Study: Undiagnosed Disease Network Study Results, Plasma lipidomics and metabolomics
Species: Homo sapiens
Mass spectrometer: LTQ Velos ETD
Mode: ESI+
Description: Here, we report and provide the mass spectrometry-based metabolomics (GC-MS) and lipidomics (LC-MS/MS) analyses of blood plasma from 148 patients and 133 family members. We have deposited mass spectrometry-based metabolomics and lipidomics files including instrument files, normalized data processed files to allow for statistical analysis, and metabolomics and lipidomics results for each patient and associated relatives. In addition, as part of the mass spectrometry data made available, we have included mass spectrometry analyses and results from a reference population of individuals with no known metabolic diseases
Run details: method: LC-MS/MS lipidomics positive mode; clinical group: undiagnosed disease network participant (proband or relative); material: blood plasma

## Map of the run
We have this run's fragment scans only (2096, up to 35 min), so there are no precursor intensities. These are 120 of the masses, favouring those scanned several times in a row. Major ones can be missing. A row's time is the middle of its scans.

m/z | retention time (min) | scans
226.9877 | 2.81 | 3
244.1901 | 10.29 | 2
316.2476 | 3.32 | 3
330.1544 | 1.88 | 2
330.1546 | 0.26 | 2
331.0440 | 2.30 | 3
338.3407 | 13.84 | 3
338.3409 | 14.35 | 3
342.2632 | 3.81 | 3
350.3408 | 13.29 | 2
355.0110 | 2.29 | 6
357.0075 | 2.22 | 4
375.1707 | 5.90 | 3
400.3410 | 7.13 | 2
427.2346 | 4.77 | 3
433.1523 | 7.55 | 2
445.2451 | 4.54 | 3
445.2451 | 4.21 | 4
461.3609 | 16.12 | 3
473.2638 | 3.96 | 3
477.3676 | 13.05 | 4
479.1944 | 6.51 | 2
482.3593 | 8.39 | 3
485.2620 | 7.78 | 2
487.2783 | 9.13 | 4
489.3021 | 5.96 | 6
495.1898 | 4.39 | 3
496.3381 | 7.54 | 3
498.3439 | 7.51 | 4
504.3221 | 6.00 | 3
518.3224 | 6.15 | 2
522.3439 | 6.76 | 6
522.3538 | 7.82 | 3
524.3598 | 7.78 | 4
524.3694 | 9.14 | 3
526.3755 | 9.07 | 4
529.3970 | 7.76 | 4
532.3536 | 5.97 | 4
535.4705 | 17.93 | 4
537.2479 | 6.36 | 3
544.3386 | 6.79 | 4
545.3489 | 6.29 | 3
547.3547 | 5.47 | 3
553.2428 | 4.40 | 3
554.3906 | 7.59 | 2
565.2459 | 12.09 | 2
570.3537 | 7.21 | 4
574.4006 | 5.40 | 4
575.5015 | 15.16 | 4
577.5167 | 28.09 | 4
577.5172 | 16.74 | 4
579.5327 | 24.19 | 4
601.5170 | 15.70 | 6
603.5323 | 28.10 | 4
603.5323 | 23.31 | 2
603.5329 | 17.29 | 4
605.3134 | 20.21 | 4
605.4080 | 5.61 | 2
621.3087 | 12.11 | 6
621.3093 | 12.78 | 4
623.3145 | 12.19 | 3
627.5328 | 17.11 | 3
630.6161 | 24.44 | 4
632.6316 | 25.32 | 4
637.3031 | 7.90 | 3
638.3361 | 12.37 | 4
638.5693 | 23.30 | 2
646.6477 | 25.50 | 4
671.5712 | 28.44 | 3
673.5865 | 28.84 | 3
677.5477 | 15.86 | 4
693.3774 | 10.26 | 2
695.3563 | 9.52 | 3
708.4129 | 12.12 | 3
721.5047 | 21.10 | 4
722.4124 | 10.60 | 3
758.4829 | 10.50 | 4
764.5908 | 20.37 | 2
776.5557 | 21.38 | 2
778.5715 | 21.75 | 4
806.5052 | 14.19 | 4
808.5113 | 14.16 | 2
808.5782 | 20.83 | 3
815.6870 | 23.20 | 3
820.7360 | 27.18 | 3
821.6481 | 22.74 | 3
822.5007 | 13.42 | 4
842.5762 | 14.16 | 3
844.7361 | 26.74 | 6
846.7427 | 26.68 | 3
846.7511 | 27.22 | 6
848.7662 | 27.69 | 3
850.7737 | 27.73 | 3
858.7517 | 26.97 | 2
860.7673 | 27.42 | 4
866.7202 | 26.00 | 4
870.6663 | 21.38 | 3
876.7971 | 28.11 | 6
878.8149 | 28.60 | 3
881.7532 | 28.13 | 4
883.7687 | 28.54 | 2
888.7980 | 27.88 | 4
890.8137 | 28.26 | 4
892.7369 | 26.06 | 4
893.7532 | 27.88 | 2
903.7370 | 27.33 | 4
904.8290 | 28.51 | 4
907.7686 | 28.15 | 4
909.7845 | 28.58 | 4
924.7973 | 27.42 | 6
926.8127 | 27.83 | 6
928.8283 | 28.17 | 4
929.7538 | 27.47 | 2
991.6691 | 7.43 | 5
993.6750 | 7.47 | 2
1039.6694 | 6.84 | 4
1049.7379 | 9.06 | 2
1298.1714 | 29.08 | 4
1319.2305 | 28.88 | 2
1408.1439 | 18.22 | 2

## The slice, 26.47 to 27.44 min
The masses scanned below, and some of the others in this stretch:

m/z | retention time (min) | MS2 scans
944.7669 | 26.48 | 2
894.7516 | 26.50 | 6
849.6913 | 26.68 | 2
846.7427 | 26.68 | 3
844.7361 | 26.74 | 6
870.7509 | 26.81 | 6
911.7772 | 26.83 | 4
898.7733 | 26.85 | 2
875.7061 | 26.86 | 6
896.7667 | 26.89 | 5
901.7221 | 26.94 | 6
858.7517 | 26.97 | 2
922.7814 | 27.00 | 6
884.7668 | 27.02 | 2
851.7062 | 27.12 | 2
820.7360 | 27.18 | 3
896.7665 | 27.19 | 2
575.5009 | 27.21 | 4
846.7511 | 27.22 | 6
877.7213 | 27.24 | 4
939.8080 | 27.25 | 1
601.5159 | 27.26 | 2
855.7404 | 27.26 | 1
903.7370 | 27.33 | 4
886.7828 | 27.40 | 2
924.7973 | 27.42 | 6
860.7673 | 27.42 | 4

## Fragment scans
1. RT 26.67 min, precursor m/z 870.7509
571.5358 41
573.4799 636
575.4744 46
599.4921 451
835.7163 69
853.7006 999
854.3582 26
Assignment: Composition C55H100NO6+; not identified further. A better scan would help confirm this.

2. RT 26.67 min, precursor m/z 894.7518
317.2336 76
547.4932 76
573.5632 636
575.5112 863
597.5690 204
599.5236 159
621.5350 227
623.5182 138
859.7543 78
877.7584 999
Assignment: Best ion formula, uncertain: C57H100NO6+.

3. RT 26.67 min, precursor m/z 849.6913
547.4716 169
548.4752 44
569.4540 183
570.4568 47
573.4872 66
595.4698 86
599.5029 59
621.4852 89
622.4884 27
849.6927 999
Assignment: Best ion formula, uncertain: C53H94NaO6+.
Fragment ions: 547.4716 = C35H63O4+; 573.4872 = C37H65O4+; 599.5029 = C39H67O4+; 621.4852 = C39H66NaO4+; 849.6927 = precursor

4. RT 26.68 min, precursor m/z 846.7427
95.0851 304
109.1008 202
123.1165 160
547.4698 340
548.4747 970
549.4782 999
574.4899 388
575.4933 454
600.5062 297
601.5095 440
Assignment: Composition C53H98NO6+; not identified further. What was isolated is the M+2 isotope of that ion.

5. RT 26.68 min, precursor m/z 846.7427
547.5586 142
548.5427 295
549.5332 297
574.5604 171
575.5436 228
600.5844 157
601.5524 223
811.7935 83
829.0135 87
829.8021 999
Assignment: Composition C53H98NO6+; not identified further. What was isolated is the M+2 isotope of that ion.

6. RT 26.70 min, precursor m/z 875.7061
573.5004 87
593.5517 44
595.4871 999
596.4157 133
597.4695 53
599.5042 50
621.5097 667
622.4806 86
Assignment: Best ion formula, uncertain: C55H96NaO6+. A better scan would help confirm this.

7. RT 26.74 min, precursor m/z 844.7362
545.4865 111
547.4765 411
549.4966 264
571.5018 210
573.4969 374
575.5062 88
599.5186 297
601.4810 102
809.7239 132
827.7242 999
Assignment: Composition C53H98NO6+; not identified further. A better scan would help confirm this.

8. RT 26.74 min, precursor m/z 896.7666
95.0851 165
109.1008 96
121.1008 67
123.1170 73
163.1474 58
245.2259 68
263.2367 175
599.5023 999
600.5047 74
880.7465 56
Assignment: Lipid: TG 54:6 (C57H98O6, [M+NH4]+).
Fragment ions: 95.0851 = C7H11+; 109.1008 = C8H13+; 121.1008 = C9H13+; 123.1170 = C9H15+; 163.1474 = C12H19+; 245.2259 = C18H29+; 263.2367 = C18H31O+; 599.5023 = C39H67O4+

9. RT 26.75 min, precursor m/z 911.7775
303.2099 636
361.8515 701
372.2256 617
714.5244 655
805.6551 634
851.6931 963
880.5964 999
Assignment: Best ion formula, uncertain: C57H103N2O6+. This ion alone may not settle the call.

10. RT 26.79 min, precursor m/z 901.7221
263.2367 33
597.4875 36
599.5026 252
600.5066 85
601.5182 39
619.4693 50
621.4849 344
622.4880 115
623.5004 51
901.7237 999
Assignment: Elutes with scan 8, and the two masses fit one molecule, C57H98O6, as [M+NH4]+ there and [M+Na]+ here. The ion is then C57H98NaO6+.
Fragment ions: 263.2367 = C18H31O+; 597.4875 = C39H65O4+; 599.5026 = C39H67O4+; 601.5182 = C39H69O4+; 901.7237 = precursor

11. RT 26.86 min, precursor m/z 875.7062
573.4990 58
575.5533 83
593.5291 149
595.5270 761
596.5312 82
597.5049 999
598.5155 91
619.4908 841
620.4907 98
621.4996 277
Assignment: C55H96NaO6+; most likely C55H96O6 as [M+Na]+. No structure assigned. Likely class: Glycerolipids. A better scan would help confirm this.
Fragment ions: 573.4990 = C39H66NaO+; 593.5291 = C41H69O2+; 597.5049 = C34H70NaO6+

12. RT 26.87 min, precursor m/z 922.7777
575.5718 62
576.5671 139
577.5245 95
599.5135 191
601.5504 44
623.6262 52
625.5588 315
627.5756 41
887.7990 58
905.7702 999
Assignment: Best ion formula, uncertain: C59H102NO6+. What was isolated is the M+2 isotope of that ion.

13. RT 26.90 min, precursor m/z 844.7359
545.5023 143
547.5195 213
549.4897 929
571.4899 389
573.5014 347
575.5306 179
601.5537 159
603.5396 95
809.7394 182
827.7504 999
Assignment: Best ion formula, uncertain: C53H98NO6+.

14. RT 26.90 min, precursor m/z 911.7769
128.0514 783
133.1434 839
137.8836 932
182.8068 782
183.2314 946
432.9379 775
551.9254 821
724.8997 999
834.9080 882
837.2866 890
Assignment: Best ion formula, uncertain: C57H103N2O6+. This ion alone may not settle the call.

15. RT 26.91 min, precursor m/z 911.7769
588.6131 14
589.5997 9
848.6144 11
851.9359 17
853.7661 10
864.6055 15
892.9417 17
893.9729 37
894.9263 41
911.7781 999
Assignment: Best ion formula, uncertain: C57H103N2O6+. This ion alone may not settle the call.

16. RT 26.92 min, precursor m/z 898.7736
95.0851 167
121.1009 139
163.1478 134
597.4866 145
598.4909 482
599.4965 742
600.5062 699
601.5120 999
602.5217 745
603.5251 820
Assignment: Composition C57H102NO6+; not identified further. What was isolated is the M+2 isotope of that ion.

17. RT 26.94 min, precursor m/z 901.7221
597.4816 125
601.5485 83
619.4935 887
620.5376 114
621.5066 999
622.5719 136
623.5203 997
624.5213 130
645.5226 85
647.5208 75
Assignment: Comes out with scan 8, and together they fit one molecule, C57H98O6, as [M+NH4]+ there and [M+Na]+ here. So this ion is probably C57H98NaO6+.
Fragment ions: 619.4935 = C38H67O6+; 620.5376 = C39H72O5+•; 623.5203 = C36H72NaO6+

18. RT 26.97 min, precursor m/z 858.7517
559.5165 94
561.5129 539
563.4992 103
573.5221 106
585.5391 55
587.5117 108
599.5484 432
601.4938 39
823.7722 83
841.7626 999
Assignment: Best ion formula, uncertain: C54H100NO6+.

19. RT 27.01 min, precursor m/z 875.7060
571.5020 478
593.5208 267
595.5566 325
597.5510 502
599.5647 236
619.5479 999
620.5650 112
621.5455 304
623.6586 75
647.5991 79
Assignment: Composition C55H96NaO6+; not identified further. A better scan would help confirm this.

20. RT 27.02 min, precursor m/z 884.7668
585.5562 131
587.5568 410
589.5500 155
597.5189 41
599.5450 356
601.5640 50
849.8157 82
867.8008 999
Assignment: Best ion formula, uncertain: C56H102NO6+.

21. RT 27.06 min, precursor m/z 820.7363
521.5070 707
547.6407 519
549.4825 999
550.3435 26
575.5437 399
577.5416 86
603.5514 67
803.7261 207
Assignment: Composition C51H98NO6+; not identified further.

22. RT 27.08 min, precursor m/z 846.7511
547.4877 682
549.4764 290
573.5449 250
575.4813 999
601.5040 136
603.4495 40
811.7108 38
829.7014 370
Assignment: Best ion formula, uncertain: C53H100NO6+. Much of the strong signal is not assigned to this ion.

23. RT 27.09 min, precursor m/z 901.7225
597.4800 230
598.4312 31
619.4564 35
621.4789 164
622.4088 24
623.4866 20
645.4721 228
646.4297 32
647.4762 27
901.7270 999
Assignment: This mass peaks at the same time as that of scan 8, and together they fit one molecule, C57H98O6, as [M+NH4]+ there and [M+Na]+ here. So this ion is probably C57H98NaO6+.

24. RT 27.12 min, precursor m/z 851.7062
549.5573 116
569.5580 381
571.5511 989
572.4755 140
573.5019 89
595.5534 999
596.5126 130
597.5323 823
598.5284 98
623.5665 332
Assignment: Composition C53H96NaO6+; not identified further. A better scan would help confirm this.

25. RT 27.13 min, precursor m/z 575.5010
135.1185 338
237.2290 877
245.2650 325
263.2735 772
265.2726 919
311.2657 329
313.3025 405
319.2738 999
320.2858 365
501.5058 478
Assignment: Composition C37H67O4+; not identified further. A better scan would help confirm this.

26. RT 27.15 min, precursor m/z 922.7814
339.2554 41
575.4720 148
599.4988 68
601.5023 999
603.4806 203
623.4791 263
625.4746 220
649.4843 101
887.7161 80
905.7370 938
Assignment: Composition C59H104NO6+; not identified further. A better scan would help confirm this.

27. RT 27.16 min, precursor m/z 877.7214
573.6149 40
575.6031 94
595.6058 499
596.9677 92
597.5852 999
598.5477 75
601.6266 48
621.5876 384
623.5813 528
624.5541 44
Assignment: Composition C55H98NaO6+; not identified further. A better scan would help confirm this.

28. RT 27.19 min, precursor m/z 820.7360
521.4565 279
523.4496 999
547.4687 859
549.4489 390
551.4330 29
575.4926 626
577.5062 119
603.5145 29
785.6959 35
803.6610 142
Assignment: Composition C51H98NO6+; not identified further.

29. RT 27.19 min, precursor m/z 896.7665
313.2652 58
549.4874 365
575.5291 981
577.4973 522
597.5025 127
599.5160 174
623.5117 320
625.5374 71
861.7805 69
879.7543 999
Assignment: Composition C57H102NO6+; not identified further.

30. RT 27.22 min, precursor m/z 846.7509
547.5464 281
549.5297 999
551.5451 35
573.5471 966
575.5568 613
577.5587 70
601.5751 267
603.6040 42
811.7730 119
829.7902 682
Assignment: Best ion formula, uncertain: C53H100NO6+.

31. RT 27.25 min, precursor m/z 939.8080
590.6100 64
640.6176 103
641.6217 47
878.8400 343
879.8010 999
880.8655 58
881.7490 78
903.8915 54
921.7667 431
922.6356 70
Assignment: Best ion formula, uncertain: C59H107N2O6+. This ion alone may not settle the call.
Fragment ions: 879.8010 = C58H105NO4+•

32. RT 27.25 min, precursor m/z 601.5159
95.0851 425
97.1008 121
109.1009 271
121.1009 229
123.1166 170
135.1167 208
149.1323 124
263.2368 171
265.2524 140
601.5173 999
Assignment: C39H69O4+; most likely C39H70O5 as [M+H-H2O]+. No structure assigned.
Fragment ions: 95.0851 = C7H11+; 97.1008 = C7H13+; 109.1009 = C8H13+; 121.1009 = C9H13+; 123.1166 = C9H15+; 135.1167 = C10H15+; 149.1323 = C11H17+; 263.2368 = C18H31O+; 265.2524 = C18H33O+; 601.5173 = precursor

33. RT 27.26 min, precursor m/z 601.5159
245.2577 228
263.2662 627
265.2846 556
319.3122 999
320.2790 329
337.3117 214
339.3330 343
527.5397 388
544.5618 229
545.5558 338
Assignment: Best ion formula, uncertain: C39H69O4+. A better scan would help confirm this. Much of the strong signal is not assigned to this ion.

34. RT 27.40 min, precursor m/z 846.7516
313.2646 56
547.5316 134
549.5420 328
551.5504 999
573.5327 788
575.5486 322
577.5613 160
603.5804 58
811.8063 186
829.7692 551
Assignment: Composition C53H100NO6+; not identified further. A better scan would help confirm this.

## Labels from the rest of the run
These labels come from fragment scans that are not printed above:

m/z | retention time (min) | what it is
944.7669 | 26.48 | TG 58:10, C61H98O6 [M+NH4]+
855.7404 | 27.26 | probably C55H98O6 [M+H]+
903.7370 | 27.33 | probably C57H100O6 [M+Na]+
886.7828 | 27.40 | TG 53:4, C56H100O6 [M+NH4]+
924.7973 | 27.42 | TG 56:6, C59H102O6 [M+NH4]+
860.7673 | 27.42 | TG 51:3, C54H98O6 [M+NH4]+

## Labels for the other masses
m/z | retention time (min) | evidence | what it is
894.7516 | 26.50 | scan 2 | tentatively C57H100NO6+
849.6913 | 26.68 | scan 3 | tentatively C53H94NaO6+
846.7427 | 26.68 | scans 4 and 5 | perhaps an isotope peak of C53H98NO6+
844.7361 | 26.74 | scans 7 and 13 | probably C53H98NO6+
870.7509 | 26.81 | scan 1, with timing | probably [M+NH4]+ of the molecule that gives 875.7061 (C55H96O6)
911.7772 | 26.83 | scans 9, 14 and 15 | tentatively C57H103N2O6+
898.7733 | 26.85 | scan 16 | perhaps an isotope peak of C57H102NO6+
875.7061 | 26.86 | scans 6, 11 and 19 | probably C55H96O6 [M+Na]+
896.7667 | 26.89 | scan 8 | TG 54:6, C57H98O6 [M+NH4]+
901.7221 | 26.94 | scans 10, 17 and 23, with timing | probably [M+Na]+ of the molecule that gives 896.7667 (TG 54:6)
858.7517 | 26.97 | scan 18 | tentatively C54H100NO6+
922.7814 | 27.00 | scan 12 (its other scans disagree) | perhaps an isotope peak of C59H102NO6+
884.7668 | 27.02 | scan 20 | tentatively C56H102NO6+
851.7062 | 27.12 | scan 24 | probably C53H96NaO6+
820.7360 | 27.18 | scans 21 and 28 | probably C51H98NO6+
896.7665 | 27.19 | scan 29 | probably C57H102NO6+
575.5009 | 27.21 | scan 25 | probably C37H67O4+
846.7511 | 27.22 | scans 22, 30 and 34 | tentatively C53H100NO6+ (the spectrum may be mixed)
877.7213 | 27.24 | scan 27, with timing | probably [M+Na]+ of the molecule that gives 855.7404 (C55H98O6)
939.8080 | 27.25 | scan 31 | tentatively C59H107N2O6+
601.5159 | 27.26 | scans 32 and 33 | probably C39H70O5 [M+H-H2O]+

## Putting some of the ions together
- At 26.86 min, 2 masses probably come from one molecule, C55H96O6: 875.7061 [M+Na]+ and 870.7509 [M+NH4]+.
- At 26.89 min, 2 masses probably come from one molecule, TG 54:6 (C57H98O6): 896.7667 [M+NH4]+ and 901.7221 [M+Na]+.
- At 27.26 min, 2 masses probably come from one molecule, C55H98O6: 855.7404 [M+H]+ and 877.7213 [M+Na]+.